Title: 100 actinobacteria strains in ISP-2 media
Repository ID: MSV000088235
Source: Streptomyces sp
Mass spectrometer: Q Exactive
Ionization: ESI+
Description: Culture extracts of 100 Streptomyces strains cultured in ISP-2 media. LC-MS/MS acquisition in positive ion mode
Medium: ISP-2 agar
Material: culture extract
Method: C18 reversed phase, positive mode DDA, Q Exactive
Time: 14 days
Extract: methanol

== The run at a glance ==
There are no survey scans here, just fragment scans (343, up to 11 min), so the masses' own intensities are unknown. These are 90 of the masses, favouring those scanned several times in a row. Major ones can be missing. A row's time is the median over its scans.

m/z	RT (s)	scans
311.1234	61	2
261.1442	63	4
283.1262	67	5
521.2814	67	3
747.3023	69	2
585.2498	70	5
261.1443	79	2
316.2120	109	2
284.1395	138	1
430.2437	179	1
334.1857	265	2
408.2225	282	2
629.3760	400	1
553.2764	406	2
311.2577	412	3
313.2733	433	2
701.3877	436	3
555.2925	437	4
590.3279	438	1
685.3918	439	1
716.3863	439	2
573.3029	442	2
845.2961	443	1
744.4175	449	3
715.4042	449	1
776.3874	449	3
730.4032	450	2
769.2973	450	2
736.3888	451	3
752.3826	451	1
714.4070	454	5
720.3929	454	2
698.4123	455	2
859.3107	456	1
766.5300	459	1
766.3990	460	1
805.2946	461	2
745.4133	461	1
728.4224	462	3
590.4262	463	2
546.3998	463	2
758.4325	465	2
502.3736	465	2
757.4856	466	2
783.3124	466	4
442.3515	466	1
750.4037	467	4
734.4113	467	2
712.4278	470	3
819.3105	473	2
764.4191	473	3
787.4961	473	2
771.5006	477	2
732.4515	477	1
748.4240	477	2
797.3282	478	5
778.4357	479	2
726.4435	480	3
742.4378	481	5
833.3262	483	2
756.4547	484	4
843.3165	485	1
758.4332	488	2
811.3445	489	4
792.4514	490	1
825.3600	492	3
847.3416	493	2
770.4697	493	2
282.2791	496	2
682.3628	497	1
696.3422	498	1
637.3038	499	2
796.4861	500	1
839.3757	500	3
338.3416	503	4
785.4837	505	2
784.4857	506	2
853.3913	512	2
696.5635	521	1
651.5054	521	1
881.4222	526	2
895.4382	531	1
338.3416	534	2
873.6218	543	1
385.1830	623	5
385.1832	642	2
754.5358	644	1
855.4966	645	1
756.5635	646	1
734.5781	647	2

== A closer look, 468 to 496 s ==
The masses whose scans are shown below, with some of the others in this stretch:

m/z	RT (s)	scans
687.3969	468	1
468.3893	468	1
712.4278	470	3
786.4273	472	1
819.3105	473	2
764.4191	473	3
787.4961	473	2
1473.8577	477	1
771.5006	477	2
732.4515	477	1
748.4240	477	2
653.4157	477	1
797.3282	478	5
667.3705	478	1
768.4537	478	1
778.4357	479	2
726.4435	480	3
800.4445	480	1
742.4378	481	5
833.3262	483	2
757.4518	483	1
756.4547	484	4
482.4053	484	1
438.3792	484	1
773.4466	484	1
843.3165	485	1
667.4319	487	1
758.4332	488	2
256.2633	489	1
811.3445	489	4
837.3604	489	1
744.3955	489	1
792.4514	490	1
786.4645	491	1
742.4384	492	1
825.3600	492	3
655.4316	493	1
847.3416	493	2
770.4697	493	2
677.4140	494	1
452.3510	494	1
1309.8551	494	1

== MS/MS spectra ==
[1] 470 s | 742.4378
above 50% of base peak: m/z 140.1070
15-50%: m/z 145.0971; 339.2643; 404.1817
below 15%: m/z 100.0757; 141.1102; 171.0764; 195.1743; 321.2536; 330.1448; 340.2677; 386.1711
Likely formula C39H59N5O9 ([M+H]+, ion C39H60N5O9+). This scan alone may not settle the call.
Annotated peaks:
  m/z 100.0757 C5H10NO+
  m/z 140.1070 C8H14NO+
  m/z 145.0971 C6H13N2O2+
  m/z 171.0764 C7H11N2O3+
  m/z 339.2643 C19H35N2O3+
  m/z 386.1711 C20H24N3O5+
  m/z 404.1817 C20H26N3O6+
Candidates for C39H59N5O9 [M+H]+, with the chance of each:
  CCCCCCCCCCCC(OC(=O)C(CCCCN(O)C(C)=O)NC(=O)c1coc(-c2ccccc2)n1)C(C)C(=O)NC1CCCCN(O)C1=O (in silico) (0.12)
  Nocardimicin C, CCCCCCCCCCCC(OC(=O)C(CCCCN(O)C(C)=O)NC(=O)c1coc(-c2ccccc2O)n1)C(C)C(=O)NC1CCCCNC1=O (0.05)
  not listed (0.83)

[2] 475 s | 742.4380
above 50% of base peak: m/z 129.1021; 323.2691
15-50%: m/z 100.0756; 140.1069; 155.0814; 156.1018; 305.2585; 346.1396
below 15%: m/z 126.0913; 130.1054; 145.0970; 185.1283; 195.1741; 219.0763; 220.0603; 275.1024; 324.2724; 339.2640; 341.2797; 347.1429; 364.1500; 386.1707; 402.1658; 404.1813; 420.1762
Likely formula C39H59N5O9 ([M+H]+, ion C39H60N5O9+).
Annotated peaks:
  m/z 100.0756 C5H10NO+
  m/z 129.1021 C6H13N2O+
  m/z 140.1069 C8H14NO+
  m/z 145.0970 C6H13N2O2+
  m/z 155.0814 C7H11N2O2+
  m/z 156.1018 C8H14NO2+
  m/z 195.1741 C13H23O+
  m/z 219.0763 C11H11N2O3+
  m/z 220.0603 C11H10NO4+
  m/z 305.2585 C19H33N2O+
  m/z 323.2691 C19H35N2O2+
  m/z 341.2797 C19H37N2O3+
  m/z 346.1396 C17H20N3O5+
  m/z 364.1500 C17H22N3O6+
  m/z 404.1813 C20H26N3O6+
  m/z 420.1762 C20H26N3O7+

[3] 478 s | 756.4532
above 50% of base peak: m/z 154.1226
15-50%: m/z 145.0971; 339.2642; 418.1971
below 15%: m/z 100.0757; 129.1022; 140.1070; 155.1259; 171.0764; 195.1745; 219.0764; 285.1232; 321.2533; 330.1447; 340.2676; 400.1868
Likely formula C40H61N5O9 ([M+H]+, ion C40H62N5O9+). This scan alone may not settle the call.
Annotated peaks:
  m/z 100.0757 C5H10NO+
  m/z 129.1022 C6H13N2O+
  m/z 140.1070 C8H14NO+
  m/z 145.0971 C6H13N2O2+
  m/z 154.1226 C9H16NO+
  m/z 171.0764 C7H11N2O3+
  m/z 285.1232 C16H17N2O3+
  m/z 330.1447 C17H20N3O4+
  m/z 339.2642 C19H35N2O3+
  m/z 400.1868 C21H26N3O5+
  m/z 418.1971 C21H28N3O6+

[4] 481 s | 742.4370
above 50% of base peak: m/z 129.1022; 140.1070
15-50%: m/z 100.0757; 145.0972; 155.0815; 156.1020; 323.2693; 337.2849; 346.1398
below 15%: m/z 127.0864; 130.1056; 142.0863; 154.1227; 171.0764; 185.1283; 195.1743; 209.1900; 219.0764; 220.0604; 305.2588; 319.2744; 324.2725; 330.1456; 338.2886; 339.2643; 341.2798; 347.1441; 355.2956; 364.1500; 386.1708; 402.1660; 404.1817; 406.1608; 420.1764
Likely formula C39H59N5O9 ([M+H]+, ion C39H60N5O9+).
Annotated peaks:
  m/z 100.0757 C5H10NO+
  m/z 129.1022 C6H13N2O+
  m/z 140.1070 C8H14NO+
  m/z 142.0863 C7H12NO2+
  m/z 145.0972 C6H13N2O2+
  m/z 154.1227 C9H16NO+
  m/z 155.0815 C7H11N2O2+
  m/z 156.1020 C8H14NO2+
  m/z 171.0764 C7H11N2O3+
  m/z 195.1743 C13H23O+
  m/z 219.0764 C11H11N2O3+
  m/z 220.0604 C11H10NO4+
  m/z 305.2588 C19H33N2O+
  m/z 319.2744 C20H35N2O+
  m/z 323.2693 C19H35N2O2+
  m/z 337.2849 C20H37N2O2+
  m/z 339.2643 C19H35N2O3+
  m/z 341.2798 C19H37N2O3+
  m/z 346.1398 C17H20N3O5+
  m/z 355.2956 C20H39N2O3+
  m/z 364.1500 C17H22N3O6+
  m/z 386.1708 C20H24N3O5+
  m/z 404.1817 C20H26N3O6+
  m/z 420.1764 C20H26N3O7+

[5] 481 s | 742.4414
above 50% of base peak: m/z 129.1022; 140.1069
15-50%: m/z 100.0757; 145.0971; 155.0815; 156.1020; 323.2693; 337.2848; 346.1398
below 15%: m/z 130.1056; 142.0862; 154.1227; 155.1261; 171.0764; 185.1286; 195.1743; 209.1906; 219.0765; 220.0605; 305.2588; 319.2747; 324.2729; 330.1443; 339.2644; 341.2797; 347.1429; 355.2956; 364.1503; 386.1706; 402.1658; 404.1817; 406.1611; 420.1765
Likely formula C39H59N5O9 ([M+H]+, ion C39H60N5O9+).
Annotated peaks:
  m/z 100.0757 C5H10NO+
  m/z 129.1022 C6H13N2O+
  m/z 140.1069 C8H14NO+
  m/z 142.0862 C7H12NO2+
  m/z 145.0971 C6H13N2O2+
  m/z 154.1227 C9H16NO+
  m/z 155.0815 C7H11N2O2+
  m/z 156.1020 C8H14NO2+
  m/z 171.0764 C7H11N2O3+
  m/z 195.1743 C13H23O+
  m/z 219.0765 C11H11N2O3+
  m/z 220.0605 C11H10NO4+
  m/z 305.2588 C19H33N2O+
  m/z 319.2747 C20H35N2O+
  m/z 323.2693 C19H35N2O2+
  m/z 337.2848 C20H37N2O2+
  m/z 339.2644 C19H35N2O3+
  m/z 341.2797 C19H37N2O3+
  m/z 346.1398 C17H20N3O5+
  m/z 364.1503 C17H22N3O6+
  m/z 386.1706 C20H24N3O5+
  m/z 404.1817 C20H26N3O6+
  m/z 420.1765 C20H26N3O7+

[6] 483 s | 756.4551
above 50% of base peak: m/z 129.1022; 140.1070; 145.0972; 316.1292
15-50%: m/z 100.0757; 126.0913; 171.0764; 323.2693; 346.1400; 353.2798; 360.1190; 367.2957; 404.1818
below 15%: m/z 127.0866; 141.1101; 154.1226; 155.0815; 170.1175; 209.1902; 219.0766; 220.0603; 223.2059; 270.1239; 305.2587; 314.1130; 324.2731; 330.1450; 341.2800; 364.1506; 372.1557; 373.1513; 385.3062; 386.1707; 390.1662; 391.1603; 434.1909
Likely formula C40H61N5O9 ([M+H]+, ion C40H62N5O9+).
Annotated peaks:
  m/z 100.0757 C5H10NO+
  m/z 126.0913 C7H12NO+
  m/z 127.0866 C6H11N2O+
  m/z 129.1022 C6H13N2O+
  m/z 140.1070 C8H14NO+
  m/z 145.0972 C6H13N2O2+
  m/z 154.1226 C9H16NO+
  m/z 155.0815 C7H11N2O2+
  m/z 170.1175 C9H16NO2+
  m/z 171.0764 C7H11N2O3+
  m/z 219.0766 C11H11N2O3+
  m/z 220.0603 C11H10NO4+
  m/z 270.1239 C15H16N3O2+
  m/z 305.2587 C19H33N2O+
  m/z 314.1130 C16H16N3O4+
  m/z 316.1292 C16H18N3O4+
  m/z 323.2693 C19H35N2O2+
  m/z 330.1450 C17H20N3O4+
  m/z 341.2800 C19H37N2O3+
  m/z 346.1400 C17H20N3O5+
  m/z 353.2798 C20H37N2O3+
  m/z 360.1190 C17H18N3O6+
  m/z 367.2957 C21H39N2O3+
  m/z 386.1707 C20H24N3O5+
  m/z 390.1662 C19H24N3O6+
  m/z 391.1603 C18H23N4O6+
  m/z 404.1818 C20H26N3O6+
  m/z 434.1909 C21H28N3O7+

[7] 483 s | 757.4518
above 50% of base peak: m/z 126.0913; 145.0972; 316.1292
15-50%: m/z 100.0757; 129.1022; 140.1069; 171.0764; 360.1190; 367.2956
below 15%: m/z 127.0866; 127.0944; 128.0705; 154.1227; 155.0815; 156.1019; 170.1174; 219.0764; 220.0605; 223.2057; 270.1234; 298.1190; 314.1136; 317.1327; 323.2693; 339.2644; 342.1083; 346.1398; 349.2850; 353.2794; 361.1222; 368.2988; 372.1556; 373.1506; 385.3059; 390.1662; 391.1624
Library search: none. Formula: undetermined. By mass alone: 171.0764 C7H11N2O3+, 156.1019 C8H14NO2+, 145.0972 C6H13N2O2+.

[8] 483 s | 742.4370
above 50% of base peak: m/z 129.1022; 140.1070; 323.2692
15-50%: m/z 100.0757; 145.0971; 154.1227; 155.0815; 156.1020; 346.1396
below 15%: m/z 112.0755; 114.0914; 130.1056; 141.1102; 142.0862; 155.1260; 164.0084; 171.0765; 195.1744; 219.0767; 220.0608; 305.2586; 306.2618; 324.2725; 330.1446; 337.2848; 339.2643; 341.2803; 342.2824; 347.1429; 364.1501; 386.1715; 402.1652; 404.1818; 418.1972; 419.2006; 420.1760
Likely formula C39H59N5O9 ([M+H]+, ion C39H60N5O9+).
Annotated peaks:
  m/z 100.0757 C5H10NO+
  m/z 114.0914 C6H12NO+
  m/z 129.1022 C6H13N2O+
  m/z 140.1070 C8H14NO+
  m/z 145.0971 C6H13N2O2+
  m/z 154.1227 C9H16NO+
  m/z 155.0815 C7H11N2O2+
  m/z 156.1020 C8H14NO2+
  m/z 171.0765 C7H11N2O3+
  m/z 195.1744 C13H23O+
  m/z 219.0767 C11H11N2O3+
  m/z 305.2586 C19H33N2O+
  m/z 323.2692 C19H35N2O2+
  m/z 337.2848 C20H37N2O2+
  m/z 339.2643 C19H35N2O3+
  m/z 341.2803 C19H37N2O3+
  m/z 346.1396 C17H20N3O5+
  m/z 386.1715 C20H24N3O5+
  m/z 404.1818 C20H26N3O6+
  m/z 420.1760 C20H26N3O7+

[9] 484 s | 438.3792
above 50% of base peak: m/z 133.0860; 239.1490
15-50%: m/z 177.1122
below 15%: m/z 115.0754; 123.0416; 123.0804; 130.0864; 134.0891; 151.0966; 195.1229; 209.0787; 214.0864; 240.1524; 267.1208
Likely formula C23H48O6 ([M+NH4]+, ion C23H52NO6+). Likely class: Organooxygen compounds.
Annotated peaks:
  m/z 151.0966 C6H15O4+
  m/z 195.1229 C8H19O5+
  m/z 239.1490 C10H23O6+
Candidates for C23H48O6 [M+NH4]+, with the chance of each:
  2-[2-[2-[2-(2-tridecoxyethoxy)ethoxy]ethoxy]ethoxy]ethanol, CCCCCCCCCCCCCOCCOCCOCCOCCOCCO (0.13)
  CCCCCCCCCCCC(C)OCCOCCOCCOCCOCCO (in silico) (0.12)
  not listed (0.75)

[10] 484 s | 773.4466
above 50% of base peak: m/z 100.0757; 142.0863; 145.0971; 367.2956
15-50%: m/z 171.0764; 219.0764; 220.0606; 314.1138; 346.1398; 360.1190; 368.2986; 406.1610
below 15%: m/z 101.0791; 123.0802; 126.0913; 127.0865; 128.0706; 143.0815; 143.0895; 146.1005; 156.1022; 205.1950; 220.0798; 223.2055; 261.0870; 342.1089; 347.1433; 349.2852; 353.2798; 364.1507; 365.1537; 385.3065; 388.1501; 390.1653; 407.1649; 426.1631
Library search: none. Formula: undetermined. By mass alone: 171.0764 C7H11N2O3+, 145.0971 C6H13N2O2+, 143.0815 C6H11N2O2+, 142.0863 C7H12NO2+.

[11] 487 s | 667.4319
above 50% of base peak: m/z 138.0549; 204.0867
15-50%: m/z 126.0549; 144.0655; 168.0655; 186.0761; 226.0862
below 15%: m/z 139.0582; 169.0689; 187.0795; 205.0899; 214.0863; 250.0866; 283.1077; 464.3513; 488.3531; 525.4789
Ion formula probably C39H59N2O7+.
Annotated peaks:
  m/z 126.0549 C6H8NO2+
  m/z 138.0549 C7H8NO2+
  m/z 144.0655 C6H10NO3+
  m/z 168.0655 C8H10NO3+
  m/z 186.0761 C8H12NO4+
  m/z 204.0867 C8H14NO5+
  m/z 226.0862 C14H12NO2+
  m/z 250.0866 C16H12NO2+
  m/z 464.3513 C31H46NO2+

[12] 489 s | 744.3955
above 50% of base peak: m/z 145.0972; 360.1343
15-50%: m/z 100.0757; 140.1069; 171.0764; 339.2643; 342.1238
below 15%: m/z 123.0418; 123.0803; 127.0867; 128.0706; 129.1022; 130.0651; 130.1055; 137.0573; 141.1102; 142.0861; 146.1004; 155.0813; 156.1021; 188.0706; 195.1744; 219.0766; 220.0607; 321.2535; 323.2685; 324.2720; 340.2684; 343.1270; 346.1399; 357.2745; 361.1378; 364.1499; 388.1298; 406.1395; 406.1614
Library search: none. Formula: undetermined. By mass alone: 171.0764 C7H11N2O3+, 156.1021 C8H14NO2+, 145.0972 C6H13N2O2+.

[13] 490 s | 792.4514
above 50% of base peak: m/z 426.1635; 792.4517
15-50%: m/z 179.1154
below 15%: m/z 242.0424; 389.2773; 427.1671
Likely formula C41H63N5O9 ([M+Na]+, ion C41H63N5NaO9+). This scan alone may not settle the call.
Annotated peaks:
  m/z 179.1154 C8H16N2NaO+
  m/z 792.4517 C41H63N5NaO9+ (precursor)

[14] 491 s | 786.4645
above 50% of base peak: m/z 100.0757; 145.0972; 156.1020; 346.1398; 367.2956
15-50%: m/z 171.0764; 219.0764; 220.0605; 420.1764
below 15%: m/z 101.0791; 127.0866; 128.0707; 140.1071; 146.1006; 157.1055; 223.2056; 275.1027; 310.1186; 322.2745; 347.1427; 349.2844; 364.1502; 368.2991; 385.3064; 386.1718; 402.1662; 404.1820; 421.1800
Ion formula probably C41H64N5O10+.
Annotated peaks:
  m/z 100.0757 C5H10NO+
  m/z 127.0866 C6H11N2O+
  m/z 140.1071 C8H14NO+
  m/z 145.0972 C6H13N2O2+
  m/z 156.1020 C8H14NO2+
  m/z 171.0764 C7H11N2O3+
  m/z 219.0764 C11H11N2O3+
  m/z 220.0605 C11H10NO4+
  m/z 223.2056 C15H27O+
  m/z 275.1027 C14H15N2O4+
  m/z 346.1398 C17H20N3O5+
  m/z 349.2844 C21H37N2O2+
  m/z 364.1502 C17H22N3O6+
  m/z 367.2956 C21H39N2O3+
  m/z 402.1662 C20H24N3O6+
Candidates for C41H63N5O10 [M+H]+, with the chance of each:
  Nocardimicin D, CCCCCCCCCCCCCC(OC(=O)C(CCCCN(O)C(C)=O)NC(=O)c1coc(-c2ccccc2O)n1)C(C)C(=O)NC1CCCCN(O)C1=O (0.32)
  CCCCCCCCCCCC(OC(=O)C(CCCCCN(O)C(C)=O)NC(=O)c1nc(-c2ccccc2O)oc1C)C(C)C(=O)NC1CCCCN(O)C1=O (in silico) (0.04)
  not listed (0.64)

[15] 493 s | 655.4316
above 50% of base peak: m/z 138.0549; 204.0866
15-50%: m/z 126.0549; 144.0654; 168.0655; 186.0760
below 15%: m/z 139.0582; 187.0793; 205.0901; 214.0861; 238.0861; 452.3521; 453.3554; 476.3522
Ion formula probably C38H59N2O7+.
Annotated peaks:
  m/z 126.0549 C6H8NO2+
  m/z 138.0549 C7H8NO2+
  m/z 144.0654 C6H10NO3+
  m/z 168.0655 C8H10NO3+
  m/z 186.0760 C8H12NO4+
  m/z 204.0866 C8H14NO5+
  m/z 214.0861 C13H12NO2+
  m/z 452.3521 C30H46NO2+
  m/z 476.3522 C32H46NO2+

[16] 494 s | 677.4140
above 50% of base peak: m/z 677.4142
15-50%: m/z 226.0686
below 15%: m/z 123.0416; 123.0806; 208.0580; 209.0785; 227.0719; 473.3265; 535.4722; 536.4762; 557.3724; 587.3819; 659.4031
Ion formula probably C38H58N2NaO7+. This ion alone may not settle the call.
Annotated peaks:
  m/z 226.0686 C8H13NNaO5+
  m/z 659.4031 C38H56N2NaO6+ loss of H2O
  m/z 677.4142 C38H58N2NaO7+ (precursor)

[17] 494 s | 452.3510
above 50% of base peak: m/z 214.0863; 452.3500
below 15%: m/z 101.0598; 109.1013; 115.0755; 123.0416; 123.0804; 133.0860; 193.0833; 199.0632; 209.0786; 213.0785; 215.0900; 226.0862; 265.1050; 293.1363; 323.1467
Ion formula probably C30H46NO2+.
Annotated peaks:
  m/z 123.0804 C8H11O+
  m/z 214.0863 C13H12NO2+
  m/z 226.0862 C14H12NO2+
  m/z 452.3500 C30H46NO2+ (precursor)

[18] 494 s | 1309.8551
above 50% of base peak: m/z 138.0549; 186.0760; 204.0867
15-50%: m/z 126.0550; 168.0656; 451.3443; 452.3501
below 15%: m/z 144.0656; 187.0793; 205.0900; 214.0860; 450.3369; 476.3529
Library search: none. Formula: undetermined. By mass alone: 144.0656 C6H10NO3+, 126.0550 C6H8NO2+.

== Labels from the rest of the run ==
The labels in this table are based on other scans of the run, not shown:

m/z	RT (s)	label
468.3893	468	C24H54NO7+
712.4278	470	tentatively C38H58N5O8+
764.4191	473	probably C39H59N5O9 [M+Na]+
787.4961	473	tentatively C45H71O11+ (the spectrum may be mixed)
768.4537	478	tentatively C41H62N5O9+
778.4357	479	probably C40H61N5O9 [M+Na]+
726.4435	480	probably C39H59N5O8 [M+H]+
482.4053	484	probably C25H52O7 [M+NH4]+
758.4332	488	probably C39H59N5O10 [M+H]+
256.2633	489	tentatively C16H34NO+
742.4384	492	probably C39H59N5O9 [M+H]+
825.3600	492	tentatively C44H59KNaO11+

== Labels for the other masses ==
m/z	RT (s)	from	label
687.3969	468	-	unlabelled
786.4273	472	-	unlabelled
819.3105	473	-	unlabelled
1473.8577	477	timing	probably [2M+Na]+ of the molecule that gives 726.4435 (C39H59N5O8)
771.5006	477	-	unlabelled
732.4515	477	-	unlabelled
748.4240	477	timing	probably [M+Na]+ of the molecule that gives 726.4435 (C39H59N5O8)
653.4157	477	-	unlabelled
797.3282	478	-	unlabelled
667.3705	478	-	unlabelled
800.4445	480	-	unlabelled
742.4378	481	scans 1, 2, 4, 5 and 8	probably C39H59N5O9 [M+H]+
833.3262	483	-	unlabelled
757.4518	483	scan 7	unlabelled
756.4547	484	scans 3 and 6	probably C40H61N5O9 [M+H]+
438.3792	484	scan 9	probably C23H48O6 [M+NH4]+
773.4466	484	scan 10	unlabelled
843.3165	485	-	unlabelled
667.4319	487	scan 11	tentatively C39H59N2O7+
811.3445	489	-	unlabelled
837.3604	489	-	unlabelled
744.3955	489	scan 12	unlabelled
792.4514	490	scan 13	probably C41H63N5O9 [M+Na]+
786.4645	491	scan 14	tentatively C41H64N5O10+
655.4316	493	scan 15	tentatively C38H59N2O7+
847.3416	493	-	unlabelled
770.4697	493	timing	probably [M+H]+ of the molecule that gives 792.4514 (C41H63N5O9)
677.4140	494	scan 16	tentatively C38H58N2NaO7+
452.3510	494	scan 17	tentatively C30H46NO2+
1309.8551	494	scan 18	unlabelled

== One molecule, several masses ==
- At 480 s, 3 masses probably come from one molecule, C39H59N5O8: 726.4435 [M+H]+, 748.4240 [M+Na]+ and 1473.8577 [2M+Na]+.
- At 490 s, 2 masses probably come from one molecule, C41H63N5O9: 792.4514 [M+Na]+ and 770.4697 [M+H]+.